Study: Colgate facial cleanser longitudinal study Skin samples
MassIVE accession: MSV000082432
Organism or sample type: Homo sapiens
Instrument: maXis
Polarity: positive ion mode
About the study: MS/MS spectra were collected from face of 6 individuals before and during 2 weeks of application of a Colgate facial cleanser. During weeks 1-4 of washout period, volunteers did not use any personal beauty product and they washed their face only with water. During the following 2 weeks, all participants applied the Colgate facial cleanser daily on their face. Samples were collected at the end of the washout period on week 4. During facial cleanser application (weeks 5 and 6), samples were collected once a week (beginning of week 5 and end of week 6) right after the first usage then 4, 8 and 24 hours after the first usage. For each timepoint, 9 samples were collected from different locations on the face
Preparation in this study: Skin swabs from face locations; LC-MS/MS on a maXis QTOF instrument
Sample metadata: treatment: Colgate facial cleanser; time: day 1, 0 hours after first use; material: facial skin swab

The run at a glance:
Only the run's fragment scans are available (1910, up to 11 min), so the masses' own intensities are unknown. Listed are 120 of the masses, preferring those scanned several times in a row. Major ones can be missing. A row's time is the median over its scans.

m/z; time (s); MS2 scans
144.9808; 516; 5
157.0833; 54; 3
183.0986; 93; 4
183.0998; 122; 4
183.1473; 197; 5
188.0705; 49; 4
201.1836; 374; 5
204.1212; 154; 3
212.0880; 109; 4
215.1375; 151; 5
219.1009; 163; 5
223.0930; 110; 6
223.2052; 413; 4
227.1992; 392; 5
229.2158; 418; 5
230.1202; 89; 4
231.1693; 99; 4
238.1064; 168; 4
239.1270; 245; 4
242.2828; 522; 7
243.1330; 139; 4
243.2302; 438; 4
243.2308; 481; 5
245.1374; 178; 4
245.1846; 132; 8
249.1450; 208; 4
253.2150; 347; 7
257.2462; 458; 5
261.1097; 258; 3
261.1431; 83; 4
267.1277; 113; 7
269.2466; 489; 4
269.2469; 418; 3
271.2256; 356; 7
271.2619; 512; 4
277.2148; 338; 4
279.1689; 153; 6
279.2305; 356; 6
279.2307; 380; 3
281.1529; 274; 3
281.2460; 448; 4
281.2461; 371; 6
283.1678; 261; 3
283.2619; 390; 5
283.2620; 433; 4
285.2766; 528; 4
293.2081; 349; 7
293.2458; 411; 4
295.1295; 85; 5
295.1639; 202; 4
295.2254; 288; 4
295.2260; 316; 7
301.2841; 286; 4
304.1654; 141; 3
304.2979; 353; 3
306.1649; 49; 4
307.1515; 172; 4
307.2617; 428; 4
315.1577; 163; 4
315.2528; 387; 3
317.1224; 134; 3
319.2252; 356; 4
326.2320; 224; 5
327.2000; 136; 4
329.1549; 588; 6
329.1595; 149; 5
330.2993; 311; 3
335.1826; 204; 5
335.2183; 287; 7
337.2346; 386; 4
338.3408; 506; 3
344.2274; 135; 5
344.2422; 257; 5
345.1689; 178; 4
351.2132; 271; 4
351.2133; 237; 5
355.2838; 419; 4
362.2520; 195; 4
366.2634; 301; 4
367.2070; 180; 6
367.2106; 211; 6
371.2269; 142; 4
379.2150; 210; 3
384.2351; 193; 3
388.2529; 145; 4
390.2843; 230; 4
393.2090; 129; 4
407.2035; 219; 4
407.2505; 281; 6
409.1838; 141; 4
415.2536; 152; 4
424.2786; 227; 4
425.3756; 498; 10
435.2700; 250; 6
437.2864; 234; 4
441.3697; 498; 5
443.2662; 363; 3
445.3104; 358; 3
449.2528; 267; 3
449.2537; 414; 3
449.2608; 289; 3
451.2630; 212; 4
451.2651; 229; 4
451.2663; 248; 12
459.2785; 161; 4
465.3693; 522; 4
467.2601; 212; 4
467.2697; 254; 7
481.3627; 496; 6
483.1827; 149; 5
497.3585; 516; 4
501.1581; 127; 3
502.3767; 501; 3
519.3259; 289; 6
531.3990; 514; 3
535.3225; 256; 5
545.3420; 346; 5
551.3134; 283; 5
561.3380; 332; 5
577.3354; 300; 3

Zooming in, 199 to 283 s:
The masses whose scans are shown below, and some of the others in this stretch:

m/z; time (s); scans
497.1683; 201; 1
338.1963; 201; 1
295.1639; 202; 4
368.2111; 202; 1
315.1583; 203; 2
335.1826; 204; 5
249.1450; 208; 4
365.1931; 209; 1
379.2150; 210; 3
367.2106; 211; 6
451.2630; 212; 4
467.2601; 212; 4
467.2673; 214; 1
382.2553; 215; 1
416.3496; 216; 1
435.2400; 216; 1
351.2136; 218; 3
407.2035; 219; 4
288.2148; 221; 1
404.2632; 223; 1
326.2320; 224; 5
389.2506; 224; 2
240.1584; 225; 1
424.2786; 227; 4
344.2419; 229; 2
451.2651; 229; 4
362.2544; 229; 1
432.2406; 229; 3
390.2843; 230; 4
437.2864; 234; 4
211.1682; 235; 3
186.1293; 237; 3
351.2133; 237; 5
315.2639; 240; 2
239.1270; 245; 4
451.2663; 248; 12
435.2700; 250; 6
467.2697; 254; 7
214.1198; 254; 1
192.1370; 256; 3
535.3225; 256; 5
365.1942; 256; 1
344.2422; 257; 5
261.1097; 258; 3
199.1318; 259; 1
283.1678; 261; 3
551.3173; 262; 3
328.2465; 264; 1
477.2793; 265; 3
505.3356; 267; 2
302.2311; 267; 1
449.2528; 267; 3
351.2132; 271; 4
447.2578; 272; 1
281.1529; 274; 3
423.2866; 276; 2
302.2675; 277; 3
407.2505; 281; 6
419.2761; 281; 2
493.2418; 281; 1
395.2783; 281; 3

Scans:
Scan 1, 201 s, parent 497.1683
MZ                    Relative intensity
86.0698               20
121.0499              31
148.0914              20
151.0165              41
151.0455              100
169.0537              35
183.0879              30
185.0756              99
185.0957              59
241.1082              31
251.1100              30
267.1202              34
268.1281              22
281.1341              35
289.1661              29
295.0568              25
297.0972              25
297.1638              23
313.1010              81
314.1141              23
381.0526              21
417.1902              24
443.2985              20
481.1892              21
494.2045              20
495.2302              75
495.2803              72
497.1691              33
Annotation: Best ion formula, uncertain: C23H29O12+. A better scan would help confirm this.

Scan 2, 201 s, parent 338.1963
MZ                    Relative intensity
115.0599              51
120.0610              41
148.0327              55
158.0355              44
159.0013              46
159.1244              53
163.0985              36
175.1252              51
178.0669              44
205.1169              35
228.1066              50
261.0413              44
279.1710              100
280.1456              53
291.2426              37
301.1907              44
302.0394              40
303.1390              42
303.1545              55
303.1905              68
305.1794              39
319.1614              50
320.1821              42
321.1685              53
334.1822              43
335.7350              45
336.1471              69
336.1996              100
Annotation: Best ion formula, uncertain: C18H28NO5+.

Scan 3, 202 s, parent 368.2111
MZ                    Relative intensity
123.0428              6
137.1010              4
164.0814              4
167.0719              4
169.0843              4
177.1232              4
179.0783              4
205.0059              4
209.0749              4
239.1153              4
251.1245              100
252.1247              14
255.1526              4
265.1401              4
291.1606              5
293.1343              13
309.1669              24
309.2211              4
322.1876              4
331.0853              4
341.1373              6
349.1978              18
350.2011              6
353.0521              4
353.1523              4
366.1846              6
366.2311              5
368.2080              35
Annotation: Best ion formula, uncertain: C18H32NaO6+. The selected precursor is its M+1 isotope peak.

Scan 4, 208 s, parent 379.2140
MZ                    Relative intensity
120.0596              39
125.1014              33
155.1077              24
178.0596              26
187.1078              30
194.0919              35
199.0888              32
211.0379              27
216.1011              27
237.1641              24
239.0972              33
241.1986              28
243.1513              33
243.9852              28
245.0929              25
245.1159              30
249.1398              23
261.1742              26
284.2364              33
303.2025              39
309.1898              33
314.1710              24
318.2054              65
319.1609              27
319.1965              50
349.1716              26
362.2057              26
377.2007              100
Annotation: By mass alone: 155.1077 C9H15O2+. No formula scored well. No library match.

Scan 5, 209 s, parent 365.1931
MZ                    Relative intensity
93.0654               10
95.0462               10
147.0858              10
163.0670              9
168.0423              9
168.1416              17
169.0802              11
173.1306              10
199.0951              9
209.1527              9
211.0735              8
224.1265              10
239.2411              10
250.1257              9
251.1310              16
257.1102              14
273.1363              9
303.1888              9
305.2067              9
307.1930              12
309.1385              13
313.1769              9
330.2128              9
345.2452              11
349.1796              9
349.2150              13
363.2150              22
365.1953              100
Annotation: Best ion formula, uncertain: C20H29O6+. A better scan would help confirm this.

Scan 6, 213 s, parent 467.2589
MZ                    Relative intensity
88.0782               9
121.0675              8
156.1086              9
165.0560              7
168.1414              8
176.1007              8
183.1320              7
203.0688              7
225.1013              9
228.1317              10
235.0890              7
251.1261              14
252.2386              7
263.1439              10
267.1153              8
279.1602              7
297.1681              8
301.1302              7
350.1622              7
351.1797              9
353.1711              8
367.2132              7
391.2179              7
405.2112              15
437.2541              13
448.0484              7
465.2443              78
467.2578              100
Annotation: No formula scored well. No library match.

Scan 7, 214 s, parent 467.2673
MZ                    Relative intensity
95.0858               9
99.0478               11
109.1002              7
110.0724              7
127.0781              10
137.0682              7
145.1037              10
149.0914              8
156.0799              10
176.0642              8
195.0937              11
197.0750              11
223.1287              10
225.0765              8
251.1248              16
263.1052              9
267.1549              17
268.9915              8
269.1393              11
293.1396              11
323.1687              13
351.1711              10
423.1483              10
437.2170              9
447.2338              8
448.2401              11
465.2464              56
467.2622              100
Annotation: By mass alone: 149.0914 C5H13N2O3+, 95.0858 C7H11+. No formula scored well. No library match.

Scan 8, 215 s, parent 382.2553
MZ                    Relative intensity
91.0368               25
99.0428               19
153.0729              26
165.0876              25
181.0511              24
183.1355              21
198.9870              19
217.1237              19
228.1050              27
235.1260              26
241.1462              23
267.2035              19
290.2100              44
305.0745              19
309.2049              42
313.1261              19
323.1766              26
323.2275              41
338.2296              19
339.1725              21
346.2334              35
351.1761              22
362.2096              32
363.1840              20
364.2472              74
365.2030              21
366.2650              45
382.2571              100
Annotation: Best ion formula, uncertain: C21H36NO5+. A better scan would help confirm this.

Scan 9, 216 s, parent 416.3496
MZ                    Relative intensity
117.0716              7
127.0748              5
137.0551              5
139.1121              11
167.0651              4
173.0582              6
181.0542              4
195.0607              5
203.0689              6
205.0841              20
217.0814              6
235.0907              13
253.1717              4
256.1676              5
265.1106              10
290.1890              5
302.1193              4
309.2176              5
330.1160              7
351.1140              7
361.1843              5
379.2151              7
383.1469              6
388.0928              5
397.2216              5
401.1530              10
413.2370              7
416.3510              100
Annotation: Best ion formula, uncertain: C27H46NO2+. A better scan would help confirm this.

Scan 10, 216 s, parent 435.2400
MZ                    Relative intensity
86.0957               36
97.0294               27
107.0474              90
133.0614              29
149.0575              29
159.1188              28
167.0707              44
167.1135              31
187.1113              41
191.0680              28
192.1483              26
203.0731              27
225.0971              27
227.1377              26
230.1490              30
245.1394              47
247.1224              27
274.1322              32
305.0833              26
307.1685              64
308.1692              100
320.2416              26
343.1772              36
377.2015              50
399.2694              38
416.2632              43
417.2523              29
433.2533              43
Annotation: By mass alone: 97.0294 C5H5O2+, 86.0957 C5H12N+. No formula scored well. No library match.

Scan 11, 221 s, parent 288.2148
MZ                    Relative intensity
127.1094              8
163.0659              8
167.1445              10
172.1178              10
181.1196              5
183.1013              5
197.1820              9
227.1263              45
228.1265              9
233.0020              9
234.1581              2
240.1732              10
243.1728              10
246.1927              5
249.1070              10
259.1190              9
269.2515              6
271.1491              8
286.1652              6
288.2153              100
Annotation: Best ion formula, uncertain: C15H30NO4+. A better scan would help confirm this.

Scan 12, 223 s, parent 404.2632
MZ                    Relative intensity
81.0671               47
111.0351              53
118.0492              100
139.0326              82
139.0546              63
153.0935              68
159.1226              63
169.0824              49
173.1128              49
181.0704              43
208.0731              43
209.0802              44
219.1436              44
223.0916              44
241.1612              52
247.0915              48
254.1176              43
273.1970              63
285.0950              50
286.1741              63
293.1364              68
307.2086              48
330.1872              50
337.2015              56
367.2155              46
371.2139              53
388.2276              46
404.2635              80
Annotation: By mass alone: 159.1226 C6H15N4O+, 118.0492 C4H8NO3+. No formula scored well. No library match.

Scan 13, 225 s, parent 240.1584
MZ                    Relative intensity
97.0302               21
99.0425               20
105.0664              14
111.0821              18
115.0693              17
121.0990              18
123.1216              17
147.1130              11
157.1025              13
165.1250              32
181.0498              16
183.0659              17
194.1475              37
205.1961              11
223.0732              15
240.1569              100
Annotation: Best ion formula, uncertain: C13H22NO3+. A better scan would help confirm this. Some main peaks are unassigned, so the spectrum may be mixed.

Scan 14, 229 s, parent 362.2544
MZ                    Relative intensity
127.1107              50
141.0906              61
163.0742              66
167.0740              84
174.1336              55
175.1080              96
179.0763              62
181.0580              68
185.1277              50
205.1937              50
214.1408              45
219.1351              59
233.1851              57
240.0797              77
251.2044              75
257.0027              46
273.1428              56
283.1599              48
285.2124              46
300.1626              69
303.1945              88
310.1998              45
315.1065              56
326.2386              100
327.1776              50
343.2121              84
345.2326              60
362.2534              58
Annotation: Best ion formula, uncertain: C18H36NO6+. A better scan would help confirm this.

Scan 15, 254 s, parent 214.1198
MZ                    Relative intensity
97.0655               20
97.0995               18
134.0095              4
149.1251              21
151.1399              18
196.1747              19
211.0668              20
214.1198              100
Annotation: Composition C12H17NNaO+; not identified further. Another ion of the same compound would help confirm this.

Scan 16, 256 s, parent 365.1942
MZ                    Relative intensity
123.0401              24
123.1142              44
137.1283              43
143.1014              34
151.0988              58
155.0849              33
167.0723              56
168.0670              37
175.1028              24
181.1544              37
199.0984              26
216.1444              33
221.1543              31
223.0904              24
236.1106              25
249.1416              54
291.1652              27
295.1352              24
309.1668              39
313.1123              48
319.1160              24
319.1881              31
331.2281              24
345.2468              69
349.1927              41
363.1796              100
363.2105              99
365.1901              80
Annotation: Best ion formula, uncertain: C20H29O6+. A better scan would help confirm this.

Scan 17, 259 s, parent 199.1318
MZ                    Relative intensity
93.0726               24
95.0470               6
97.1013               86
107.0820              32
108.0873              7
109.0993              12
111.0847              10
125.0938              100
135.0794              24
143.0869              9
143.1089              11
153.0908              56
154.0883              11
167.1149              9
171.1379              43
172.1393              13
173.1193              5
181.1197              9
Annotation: Composition C11H19O3+; not identified further. A better scan would help confirm this.
Peak assignments: 171.1379 C10H19O2+ (loss of CO); 153.0908 C9H13O2+ (loss of C2H6O); 135.0794 C9H11O+; 97.1013 C7H13+

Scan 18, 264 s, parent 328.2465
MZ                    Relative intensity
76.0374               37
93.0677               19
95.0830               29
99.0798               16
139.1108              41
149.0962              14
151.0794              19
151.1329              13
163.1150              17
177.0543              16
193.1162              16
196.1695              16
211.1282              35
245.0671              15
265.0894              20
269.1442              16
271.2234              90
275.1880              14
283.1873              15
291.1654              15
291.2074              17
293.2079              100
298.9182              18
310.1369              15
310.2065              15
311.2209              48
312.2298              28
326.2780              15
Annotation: Composition C18H34NO4+; not identified further. A better scan would help confirm this. Some main peaks are unassigned, so the spectrum may be mixed.

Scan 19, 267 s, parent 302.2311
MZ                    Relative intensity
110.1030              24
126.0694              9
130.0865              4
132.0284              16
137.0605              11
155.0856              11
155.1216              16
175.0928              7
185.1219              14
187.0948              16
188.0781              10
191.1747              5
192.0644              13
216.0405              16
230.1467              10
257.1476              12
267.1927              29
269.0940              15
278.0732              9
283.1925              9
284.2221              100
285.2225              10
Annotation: Best ion formula, uncertain: C16H32NO4+.
Peak assignments: 284.2221 C16H30NO3+ (loss of H2O); 187.0948 C9H15O4+; 155.0856 C12H11+; 137.0605 C8H9O2+; 132.0284 C4H6NO4+; 130.0865 C6H12NO2+

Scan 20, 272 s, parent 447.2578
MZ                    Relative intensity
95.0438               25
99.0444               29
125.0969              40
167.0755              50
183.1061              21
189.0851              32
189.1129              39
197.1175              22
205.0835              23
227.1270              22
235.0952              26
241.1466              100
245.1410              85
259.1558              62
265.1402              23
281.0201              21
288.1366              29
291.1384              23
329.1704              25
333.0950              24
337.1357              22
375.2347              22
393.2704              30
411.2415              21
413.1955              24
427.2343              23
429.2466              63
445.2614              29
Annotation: Mass differences fit H2O to 429.2466. By mass alone: 125.0969 C8H13O+. No formula scored well. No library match.

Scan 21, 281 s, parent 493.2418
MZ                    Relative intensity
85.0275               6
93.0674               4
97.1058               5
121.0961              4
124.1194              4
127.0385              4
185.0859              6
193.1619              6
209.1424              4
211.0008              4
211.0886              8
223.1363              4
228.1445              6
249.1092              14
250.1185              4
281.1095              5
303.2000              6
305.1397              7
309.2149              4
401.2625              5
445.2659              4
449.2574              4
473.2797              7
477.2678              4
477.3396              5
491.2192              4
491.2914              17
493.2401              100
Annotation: By mass alone: 121.0961 C4H13N2O2+. No formula scored well. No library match.

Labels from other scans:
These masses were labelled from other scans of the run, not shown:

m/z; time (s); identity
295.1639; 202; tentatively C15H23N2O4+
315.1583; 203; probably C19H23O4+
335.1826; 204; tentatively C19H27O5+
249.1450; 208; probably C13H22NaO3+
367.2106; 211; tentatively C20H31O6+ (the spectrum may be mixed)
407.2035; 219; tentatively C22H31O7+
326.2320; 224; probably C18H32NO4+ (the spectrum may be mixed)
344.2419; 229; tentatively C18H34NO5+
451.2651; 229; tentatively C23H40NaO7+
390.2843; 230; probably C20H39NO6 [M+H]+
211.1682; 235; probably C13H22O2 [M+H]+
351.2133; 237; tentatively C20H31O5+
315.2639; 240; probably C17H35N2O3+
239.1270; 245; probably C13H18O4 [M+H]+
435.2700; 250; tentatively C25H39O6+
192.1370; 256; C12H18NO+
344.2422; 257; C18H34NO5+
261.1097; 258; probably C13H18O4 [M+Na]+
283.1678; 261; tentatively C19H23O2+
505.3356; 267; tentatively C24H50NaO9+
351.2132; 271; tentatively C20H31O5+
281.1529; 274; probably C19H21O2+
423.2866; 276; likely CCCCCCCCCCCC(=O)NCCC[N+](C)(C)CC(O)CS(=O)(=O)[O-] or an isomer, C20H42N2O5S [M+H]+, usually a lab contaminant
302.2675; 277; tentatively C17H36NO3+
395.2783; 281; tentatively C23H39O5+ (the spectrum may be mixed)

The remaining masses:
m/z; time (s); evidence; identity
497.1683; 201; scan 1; tentatively C23H29O12+
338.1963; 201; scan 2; tentatively C18H28NO5+
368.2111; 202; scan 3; perhaps an isotope peak of C18H32NaO6+
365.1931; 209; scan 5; tentatively C20H29O6+
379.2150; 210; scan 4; not assigned
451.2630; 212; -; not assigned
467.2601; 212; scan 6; not assigned
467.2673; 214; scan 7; not assigned
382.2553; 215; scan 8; tentatively C21H36NO5+
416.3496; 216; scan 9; tentatively C27H46NO2+
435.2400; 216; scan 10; not assigned
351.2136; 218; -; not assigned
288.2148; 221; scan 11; tentatively C15H30NO4+
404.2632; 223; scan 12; not assigned
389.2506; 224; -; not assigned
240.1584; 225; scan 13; tentatively C13H22NO3+ (the spectrum may be mixed)
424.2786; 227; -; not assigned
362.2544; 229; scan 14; tentatively C18H36NO6+
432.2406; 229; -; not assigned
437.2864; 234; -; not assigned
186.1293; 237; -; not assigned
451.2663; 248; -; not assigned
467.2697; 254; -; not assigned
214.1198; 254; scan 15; probably C12H17NNaO+
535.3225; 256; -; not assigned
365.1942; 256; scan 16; tentatively C20H29O6+
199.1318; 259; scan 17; probably C11H19O3+
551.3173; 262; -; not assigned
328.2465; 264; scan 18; probably C18H34NO4+ (the spectrum may be mixed)
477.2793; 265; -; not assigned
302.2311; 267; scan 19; tentatively C16H32NO4+
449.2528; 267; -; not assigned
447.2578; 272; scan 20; not assigned
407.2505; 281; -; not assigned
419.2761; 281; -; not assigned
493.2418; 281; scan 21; not assigned